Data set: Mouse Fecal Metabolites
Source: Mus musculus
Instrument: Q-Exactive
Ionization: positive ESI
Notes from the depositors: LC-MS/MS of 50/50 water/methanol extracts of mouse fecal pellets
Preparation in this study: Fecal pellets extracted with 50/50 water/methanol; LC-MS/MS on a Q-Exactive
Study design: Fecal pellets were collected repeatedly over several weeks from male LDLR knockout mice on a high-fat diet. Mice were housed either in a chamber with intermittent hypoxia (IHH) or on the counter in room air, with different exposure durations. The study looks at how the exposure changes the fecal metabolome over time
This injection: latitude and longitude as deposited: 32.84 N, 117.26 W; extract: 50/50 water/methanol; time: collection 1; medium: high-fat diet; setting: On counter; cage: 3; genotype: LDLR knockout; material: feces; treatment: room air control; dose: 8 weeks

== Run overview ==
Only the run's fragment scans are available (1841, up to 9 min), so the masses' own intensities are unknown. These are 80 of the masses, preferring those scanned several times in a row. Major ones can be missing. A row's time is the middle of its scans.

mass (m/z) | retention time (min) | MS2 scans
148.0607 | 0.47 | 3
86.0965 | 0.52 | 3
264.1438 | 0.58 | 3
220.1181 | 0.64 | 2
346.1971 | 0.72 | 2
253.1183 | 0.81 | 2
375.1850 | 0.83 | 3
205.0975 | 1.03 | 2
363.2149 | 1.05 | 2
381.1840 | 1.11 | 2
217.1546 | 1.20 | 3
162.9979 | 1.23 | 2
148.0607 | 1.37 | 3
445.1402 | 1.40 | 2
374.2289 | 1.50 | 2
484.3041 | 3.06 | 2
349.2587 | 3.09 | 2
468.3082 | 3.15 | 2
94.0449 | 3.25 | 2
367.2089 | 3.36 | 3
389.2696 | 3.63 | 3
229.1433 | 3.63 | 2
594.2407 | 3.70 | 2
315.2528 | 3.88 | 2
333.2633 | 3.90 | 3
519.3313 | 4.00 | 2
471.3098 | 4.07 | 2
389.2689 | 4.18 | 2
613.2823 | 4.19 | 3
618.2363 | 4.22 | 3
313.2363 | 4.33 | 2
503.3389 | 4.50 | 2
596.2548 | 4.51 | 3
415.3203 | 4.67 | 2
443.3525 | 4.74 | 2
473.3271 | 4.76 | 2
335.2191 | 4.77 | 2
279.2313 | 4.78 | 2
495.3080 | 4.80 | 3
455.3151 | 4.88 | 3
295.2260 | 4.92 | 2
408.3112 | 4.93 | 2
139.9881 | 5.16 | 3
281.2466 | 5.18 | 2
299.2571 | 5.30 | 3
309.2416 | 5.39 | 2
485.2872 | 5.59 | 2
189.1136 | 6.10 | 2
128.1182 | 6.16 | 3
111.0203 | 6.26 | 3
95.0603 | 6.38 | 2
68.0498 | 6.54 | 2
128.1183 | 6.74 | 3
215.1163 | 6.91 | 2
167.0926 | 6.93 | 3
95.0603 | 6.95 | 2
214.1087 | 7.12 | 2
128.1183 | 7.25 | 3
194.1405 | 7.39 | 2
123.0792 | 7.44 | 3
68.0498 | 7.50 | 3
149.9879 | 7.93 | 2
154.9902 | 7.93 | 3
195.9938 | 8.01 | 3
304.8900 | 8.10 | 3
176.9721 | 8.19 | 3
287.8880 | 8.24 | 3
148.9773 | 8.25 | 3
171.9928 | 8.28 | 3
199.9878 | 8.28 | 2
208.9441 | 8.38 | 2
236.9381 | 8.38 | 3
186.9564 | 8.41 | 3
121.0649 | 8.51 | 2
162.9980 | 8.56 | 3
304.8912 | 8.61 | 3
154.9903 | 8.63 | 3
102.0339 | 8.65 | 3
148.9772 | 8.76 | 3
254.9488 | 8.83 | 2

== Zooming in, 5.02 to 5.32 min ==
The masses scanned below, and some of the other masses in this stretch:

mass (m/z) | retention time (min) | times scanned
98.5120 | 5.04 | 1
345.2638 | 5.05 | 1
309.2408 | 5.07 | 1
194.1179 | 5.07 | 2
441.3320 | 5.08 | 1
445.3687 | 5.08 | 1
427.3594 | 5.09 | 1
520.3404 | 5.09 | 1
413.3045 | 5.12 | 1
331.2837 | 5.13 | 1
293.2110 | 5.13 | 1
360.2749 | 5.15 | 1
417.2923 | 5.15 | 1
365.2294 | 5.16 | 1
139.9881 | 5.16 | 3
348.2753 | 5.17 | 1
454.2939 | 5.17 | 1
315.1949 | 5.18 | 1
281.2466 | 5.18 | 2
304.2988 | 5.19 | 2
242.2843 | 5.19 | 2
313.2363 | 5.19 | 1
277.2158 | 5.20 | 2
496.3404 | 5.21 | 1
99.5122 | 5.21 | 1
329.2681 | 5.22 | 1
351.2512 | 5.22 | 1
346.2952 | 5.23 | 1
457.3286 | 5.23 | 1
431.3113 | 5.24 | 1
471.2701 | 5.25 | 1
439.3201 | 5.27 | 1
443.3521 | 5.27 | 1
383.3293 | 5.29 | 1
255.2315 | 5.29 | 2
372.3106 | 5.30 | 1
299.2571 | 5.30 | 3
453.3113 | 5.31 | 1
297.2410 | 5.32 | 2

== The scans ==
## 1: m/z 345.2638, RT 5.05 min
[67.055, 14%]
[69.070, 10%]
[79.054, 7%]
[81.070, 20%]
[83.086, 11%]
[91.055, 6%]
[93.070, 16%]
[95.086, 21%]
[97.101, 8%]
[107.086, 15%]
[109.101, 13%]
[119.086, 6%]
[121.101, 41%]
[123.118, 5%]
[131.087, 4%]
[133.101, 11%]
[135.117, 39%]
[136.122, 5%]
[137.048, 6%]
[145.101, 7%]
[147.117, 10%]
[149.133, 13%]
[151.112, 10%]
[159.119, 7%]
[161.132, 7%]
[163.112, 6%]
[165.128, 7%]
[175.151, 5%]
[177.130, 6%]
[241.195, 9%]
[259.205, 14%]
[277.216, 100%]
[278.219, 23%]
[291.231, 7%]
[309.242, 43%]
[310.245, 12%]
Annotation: Mass differences fit 2 H2O to 309.242. A weak lead: FA 18:1;O3 methyl ester, C19H36O5, [M+H]+. (p = 0.51)

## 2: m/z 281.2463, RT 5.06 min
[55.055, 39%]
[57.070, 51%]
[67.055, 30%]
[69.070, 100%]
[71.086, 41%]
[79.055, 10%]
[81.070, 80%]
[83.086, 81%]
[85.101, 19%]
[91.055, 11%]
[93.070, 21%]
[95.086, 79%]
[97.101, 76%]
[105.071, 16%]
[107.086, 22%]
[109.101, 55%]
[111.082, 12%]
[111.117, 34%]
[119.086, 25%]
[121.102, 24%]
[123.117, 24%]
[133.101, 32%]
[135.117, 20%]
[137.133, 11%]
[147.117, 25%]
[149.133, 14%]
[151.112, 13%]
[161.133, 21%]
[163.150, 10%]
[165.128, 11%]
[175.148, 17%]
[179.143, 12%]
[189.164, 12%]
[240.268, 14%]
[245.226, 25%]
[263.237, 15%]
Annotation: Assigned product ions: 83.086 C6H11+, 69.070 C5H9+. Ion formula C18H33O2+; adduct and structure open. (p = 1.00) Class: Fatty Acyls.

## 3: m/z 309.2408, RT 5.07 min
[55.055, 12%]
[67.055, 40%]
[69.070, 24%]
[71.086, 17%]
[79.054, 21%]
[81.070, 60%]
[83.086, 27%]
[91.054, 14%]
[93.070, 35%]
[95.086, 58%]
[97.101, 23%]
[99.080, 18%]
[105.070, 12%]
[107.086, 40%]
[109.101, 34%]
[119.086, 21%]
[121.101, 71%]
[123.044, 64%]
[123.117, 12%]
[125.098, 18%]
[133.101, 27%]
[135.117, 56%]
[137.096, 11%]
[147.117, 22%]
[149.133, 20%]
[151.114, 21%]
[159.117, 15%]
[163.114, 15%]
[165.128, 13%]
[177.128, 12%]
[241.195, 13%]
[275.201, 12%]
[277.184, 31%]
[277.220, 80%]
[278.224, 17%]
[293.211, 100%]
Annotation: Elutes with scan 1, and the two masses fit one molecule, C19H36O5, as [M+H]+ there and [M+H-2H2O]+ here. That would make the ion C19H33O3+.

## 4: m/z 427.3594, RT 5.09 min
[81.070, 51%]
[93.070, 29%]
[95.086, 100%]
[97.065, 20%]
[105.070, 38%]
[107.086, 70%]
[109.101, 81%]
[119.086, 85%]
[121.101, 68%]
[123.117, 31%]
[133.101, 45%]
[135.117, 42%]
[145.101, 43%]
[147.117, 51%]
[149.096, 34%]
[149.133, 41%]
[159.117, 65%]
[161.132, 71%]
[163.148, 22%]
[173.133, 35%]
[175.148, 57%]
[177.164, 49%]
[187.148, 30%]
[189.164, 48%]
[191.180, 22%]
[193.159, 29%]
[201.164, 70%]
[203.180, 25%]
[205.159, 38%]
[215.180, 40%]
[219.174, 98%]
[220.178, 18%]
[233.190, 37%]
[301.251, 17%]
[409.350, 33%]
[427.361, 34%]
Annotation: Peaks explained: 219.174 C15H23O+, 95.086 C7H11+. Ion formula C29H47O2+; adduct and structure open. (p = 1.00) Class: Prenol lipids.

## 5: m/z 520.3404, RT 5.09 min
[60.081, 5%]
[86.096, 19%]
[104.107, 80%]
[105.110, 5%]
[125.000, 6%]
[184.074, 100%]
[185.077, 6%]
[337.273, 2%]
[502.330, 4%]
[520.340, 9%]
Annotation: Fragments: 184.074 C5H15NO4P+, 104.107 C5H14NO+, 86.096 C5H12N+. lysophosphatidylcholine; LPC 18:2; C26H50NO7P; [M+H]+.

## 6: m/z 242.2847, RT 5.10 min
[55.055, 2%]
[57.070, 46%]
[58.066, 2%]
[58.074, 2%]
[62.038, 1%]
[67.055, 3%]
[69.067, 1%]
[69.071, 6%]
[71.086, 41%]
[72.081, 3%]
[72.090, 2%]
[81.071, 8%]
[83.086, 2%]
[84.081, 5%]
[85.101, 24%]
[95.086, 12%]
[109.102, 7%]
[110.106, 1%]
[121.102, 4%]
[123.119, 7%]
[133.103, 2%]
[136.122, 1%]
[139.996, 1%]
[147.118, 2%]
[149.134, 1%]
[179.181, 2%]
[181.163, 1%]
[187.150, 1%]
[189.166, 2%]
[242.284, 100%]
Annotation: Fragment formulas: 71.086 C5H11+, 57.070 C4H9+. Ion formula C16H36N+; adduct and structure open. (p = 1.00)

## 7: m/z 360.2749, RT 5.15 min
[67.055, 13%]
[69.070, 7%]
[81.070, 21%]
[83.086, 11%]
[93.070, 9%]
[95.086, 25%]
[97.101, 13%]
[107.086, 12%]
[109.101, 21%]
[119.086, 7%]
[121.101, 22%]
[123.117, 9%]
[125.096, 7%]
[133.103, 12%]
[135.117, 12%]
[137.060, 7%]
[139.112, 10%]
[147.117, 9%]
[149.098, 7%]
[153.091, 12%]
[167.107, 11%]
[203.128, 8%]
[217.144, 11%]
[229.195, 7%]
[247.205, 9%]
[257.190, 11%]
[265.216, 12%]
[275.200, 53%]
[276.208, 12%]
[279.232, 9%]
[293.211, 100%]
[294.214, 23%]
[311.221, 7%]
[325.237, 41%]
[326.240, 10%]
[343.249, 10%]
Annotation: Fragment formulas: 325.237 C19H33O4+, 293.211 C18H29O3+, 275.200 C18H27O2+, 121.101 C9H13+, 109.101 C8H13+, 95.086 C7H11+. Ion C19H38NO5+, likely [M+NH4]+ of C19H34O5; structure open. (p = 0.97)

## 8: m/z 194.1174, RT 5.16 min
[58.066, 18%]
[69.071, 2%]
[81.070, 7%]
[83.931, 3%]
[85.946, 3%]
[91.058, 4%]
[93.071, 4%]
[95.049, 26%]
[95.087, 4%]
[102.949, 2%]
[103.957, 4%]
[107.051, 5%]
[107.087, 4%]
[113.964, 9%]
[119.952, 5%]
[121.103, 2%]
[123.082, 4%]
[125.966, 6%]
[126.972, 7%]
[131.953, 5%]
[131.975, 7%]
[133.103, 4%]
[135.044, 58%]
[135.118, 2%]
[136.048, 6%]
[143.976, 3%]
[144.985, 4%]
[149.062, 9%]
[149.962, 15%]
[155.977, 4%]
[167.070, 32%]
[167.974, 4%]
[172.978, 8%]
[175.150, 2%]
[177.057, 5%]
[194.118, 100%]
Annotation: Fragments: 135.044 C8H7O2+, 107.051 C7H7O+, 95.087 C7H11+, 95.049 C6H7O+, 81.070 C6H9+, 58.066 C3H8N+. Ion formula C11H16NO2+; adduct and structure open. (p = 0.97)

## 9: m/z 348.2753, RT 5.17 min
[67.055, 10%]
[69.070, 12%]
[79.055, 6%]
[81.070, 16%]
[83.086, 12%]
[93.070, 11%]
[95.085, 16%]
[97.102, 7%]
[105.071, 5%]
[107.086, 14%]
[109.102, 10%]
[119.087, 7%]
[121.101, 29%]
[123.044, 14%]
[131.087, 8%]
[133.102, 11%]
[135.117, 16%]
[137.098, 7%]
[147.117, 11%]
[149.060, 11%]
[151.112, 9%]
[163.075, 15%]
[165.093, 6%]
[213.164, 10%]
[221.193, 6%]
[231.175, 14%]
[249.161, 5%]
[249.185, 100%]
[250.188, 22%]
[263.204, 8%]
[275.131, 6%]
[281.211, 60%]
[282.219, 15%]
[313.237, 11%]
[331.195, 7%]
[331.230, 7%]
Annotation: Fragments: 281.211 C17H29O3+, 249.185 C16H25O2+, 121.101 C9H13+. Ion C18H38NO5+, likely [M+NH4]+ of C18H34O5; structure open. (p = 0.94).
Chance of each structure for C18H34O5 [M+NH4]+:
- 0.11 COC(=O)CCCCCCCC(O)CCCCCCC(=O)OC (in silico)
- 0.03 COC(=O)CCCCCCCCC(O)CCCCCC(=O)OC (in silico)
- 0.86 none of these

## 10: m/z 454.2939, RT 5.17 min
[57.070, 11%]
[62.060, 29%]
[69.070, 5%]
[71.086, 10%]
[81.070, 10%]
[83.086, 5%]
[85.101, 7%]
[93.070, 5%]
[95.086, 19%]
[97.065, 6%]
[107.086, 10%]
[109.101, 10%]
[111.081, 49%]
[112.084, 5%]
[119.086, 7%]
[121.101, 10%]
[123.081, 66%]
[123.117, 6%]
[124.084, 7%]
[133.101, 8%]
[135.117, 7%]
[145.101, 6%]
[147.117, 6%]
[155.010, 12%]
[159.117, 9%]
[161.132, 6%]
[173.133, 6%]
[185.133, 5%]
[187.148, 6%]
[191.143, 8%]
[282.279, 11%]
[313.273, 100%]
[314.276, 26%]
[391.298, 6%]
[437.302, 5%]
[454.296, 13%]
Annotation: Peaks explained: 313.273 C19H37O3+, 123.081 C8H11O+. [M+H]+ of LPE 16:0, C21H44NO7P (rule-based lipid annotation). Branching and the place of the chain on the backbone are not determined.

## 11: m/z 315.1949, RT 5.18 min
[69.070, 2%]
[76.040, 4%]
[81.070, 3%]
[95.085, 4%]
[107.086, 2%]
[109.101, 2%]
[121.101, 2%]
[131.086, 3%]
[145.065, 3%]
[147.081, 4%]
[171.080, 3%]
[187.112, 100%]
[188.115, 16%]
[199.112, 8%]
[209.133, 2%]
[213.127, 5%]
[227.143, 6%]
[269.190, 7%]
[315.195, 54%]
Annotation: Fragment formulas: 269.190 C19H25O+, 227.143 C16H19O+, 199.112 C14H15O+, 187.112 C13H15O+. [M+H]+, C20H26O3, c1cc2c(cc1C(C)C)C(=O)CC1C(C)(C(=O)O)CCCC21C, 1,4a-dimethyl-9-oxo-7-propan-2-yl-3,4,10,10a-tetrahydro-2H-phenanthrene-1-carboxylic acid [level 2]

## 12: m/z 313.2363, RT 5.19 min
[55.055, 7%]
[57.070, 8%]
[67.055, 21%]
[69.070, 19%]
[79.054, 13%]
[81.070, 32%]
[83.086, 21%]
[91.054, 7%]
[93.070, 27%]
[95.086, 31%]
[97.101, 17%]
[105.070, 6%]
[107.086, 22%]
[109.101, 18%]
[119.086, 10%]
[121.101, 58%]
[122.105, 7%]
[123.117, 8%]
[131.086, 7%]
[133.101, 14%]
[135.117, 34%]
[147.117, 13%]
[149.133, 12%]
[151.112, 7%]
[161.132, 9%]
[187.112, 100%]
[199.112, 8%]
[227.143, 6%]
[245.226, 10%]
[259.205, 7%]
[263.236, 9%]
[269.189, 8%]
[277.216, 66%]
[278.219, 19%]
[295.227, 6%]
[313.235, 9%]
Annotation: Comes out with scan 9, and together they fit one molecule, C18H34O5, as [M+NH4]+ there and [M+H-H2O]+ here. That would make the ion C18H33O4+.

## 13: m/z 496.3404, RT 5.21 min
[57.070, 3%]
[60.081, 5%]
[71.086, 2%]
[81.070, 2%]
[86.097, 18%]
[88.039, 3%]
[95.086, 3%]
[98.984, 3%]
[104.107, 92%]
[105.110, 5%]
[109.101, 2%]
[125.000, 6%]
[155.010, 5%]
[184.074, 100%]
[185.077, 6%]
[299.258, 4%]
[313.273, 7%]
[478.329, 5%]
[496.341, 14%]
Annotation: Fragments: 313.273 C19H37O3+, 184.074 C5H15NO4P+, 104.107 C5H14NO+, 86.097 C5H12N+. Level 3: LPC 16:0 | C24H50NO7P | [M+H]+.

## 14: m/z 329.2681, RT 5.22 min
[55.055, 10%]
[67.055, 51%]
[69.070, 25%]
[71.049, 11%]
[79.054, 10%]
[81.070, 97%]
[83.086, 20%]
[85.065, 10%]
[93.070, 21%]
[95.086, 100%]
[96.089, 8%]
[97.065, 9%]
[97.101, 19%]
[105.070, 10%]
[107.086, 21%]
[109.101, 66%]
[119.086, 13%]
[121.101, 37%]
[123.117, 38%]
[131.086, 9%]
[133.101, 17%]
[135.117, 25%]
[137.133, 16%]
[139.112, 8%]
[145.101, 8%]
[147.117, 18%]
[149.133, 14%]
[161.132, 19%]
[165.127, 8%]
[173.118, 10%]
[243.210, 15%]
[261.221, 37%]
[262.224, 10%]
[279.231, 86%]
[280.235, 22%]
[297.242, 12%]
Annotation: Ion C19H37O4+, likely [M+H]+ of C19H36O4; structure open. (p = 0.86)

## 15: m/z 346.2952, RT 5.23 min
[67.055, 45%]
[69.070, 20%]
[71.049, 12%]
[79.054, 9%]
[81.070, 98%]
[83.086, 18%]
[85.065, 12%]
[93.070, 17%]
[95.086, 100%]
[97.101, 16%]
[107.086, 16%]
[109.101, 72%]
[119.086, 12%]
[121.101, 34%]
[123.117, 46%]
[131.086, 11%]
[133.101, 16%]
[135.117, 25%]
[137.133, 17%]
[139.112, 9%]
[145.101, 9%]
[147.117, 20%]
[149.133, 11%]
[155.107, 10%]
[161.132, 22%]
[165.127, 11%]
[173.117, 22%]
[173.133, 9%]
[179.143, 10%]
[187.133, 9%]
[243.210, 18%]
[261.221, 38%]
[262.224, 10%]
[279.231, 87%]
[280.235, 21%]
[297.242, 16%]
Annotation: Appears at about the same time as scan 14, and the two masses fit one molecule, C19H36O4, as [M+H]+ there and [M+NH4]+ here. That would make the ion C19H40NO4+.

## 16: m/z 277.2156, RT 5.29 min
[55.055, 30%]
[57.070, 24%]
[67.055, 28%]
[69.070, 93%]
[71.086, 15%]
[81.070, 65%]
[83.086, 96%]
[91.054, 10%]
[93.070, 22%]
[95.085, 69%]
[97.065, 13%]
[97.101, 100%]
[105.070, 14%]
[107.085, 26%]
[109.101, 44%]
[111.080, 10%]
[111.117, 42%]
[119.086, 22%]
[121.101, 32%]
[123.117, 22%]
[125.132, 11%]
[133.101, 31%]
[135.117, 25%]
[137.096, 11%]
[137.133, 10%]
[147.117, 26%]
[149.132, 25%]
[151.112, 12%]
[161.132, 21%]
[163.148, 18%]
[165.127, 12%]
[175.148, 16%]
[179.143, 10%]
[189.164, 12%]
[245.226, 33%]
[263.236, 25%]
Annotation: Fragment formulas: 97.101 C7H13+, 83.086 C6H11+, 69.070 C5H9+. Ion formula C18H29O2+; adduct and structure open. (p = 1.00)

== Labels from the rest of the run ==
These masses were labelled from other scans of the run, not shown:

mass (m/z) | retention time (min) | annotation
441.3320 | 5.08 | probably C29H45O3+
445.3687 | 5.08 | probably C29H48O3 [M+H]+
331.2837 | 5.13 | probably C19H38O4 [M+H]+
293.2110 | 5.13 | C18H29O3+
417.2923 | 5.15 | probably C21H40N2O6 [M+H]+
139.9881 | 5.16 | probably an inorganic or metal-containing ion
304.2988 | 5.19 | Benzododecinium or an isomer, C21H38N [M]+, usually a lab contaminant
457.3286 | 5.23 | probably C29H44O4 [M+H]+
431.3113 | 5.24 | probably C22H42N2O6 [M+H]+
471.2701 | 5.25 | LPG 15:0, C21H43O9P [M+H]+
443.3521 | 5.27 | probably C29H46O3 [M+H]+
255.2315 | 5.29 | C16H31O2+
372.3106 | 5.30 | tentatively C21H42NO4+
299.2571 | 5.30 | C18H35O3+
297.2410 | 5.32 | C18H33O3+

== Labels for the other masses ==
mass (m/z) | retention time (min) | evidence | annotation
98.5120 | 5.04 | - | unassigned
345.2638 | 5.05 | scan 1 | tentatively FA 18:1;O3 methyl ester, C19H36O5 [M+H]+
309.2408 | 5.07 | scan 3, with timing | probably [M+H-2H2O]+ of the molecule that gives 345.2638 (tentatively FA 18:1;O3 methyl ester)
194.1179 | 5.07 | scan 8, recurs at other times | C11H16NO2+ (perhaps background, or a peak's tail)
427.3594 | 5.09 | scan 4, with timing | probably [M+H-H2O]+ of the molecule that gives 445.3687 (C29H48O3)
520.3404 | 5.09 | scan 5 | LPC 18:2, C26H50NO7P [M+H]+
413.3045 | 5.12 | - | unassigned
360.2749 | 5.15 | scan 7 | probably C19H34O5 [M+NH4]+
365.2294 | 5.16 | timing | probably [M+Na]+ of the molecule that gives 360.2749 (C19H34O5)
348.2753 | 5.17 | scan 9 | probably C18H34O5 [M+NH4]+
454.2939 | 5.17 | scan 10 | LPE 16:0, C21H44NO7P [M+H]+
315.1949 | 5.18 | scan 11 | putatively 1,4a-dimethyl-9-oxo-7-propan-2-yl-3,4,10,10a-tetrahydro-2H-phenanthrene-1-carboxylic acid, C20H26O3 [M+H]+
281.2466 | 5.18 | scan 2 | C18H33O2+
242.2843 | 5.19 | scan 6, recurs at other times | C16H36N+ (perhaps background, or a peak's tail)
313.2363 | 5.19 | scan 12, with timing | probably [M+H-H2O]+ of the molecule that gives 348.2753 (C18H34O5)
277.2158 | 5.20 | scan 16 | C18H29O2+
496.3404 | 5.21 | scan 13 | LPC 16:0, C24H50NO7P [M+H]+
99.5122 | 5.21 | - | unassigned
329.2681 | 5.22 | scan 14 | probably C19H36O4 [M+H]+
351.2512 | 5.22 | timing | probably [M+Na]+ of the molecule that gives 329.2681 (C19H36O4)
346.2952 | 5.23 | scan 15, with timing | probably [M+NH4]+ of the molecule that gives 329.2681 (C19H36O4)
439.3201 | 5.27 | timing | probably [M+H-H2O]+ of the molecule that gives 457.3286 (C29H44O4)
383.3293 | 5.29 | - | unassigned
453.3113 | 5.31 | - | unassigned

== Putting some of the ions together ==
- At 5.05 min, 2 masses probably come from one molecule, tentatively FA 18:1;O3 methyl ester (C19H36O5): 345.2638 [M+H]+ and 309.2408 [M+H-2H2O]+.
- At 5.08 min, 2 masses probably come from one molecule, C29H48O3: 445.3687 [M+H]+ and 427.3594 [M+H-H2O]+.
- At 5.15 min, 2 masses probably come from one molecule, C19H34O5: 360.2749 [M+NH4]+ and 365.2294 [M+Na]+.
- At 5.17 min, 2 masses probably come from one molecule, C18H34O5: 348.2753 [M+NH4]+ and 313.2363 [M+H-H2O]+.
- At 5.22 min, 3 masses probably come from one molecule, C19H36O4: 329.2681 [M+H]+, 351.2512 [M+Na]+ and 346.2952 [M+NH4]+.
- At 5.23 min, 2 masses probably come from one molecule, C29H44O4: 457.3286 [M+H]+ and 439.3201 [M+H-H2O]+.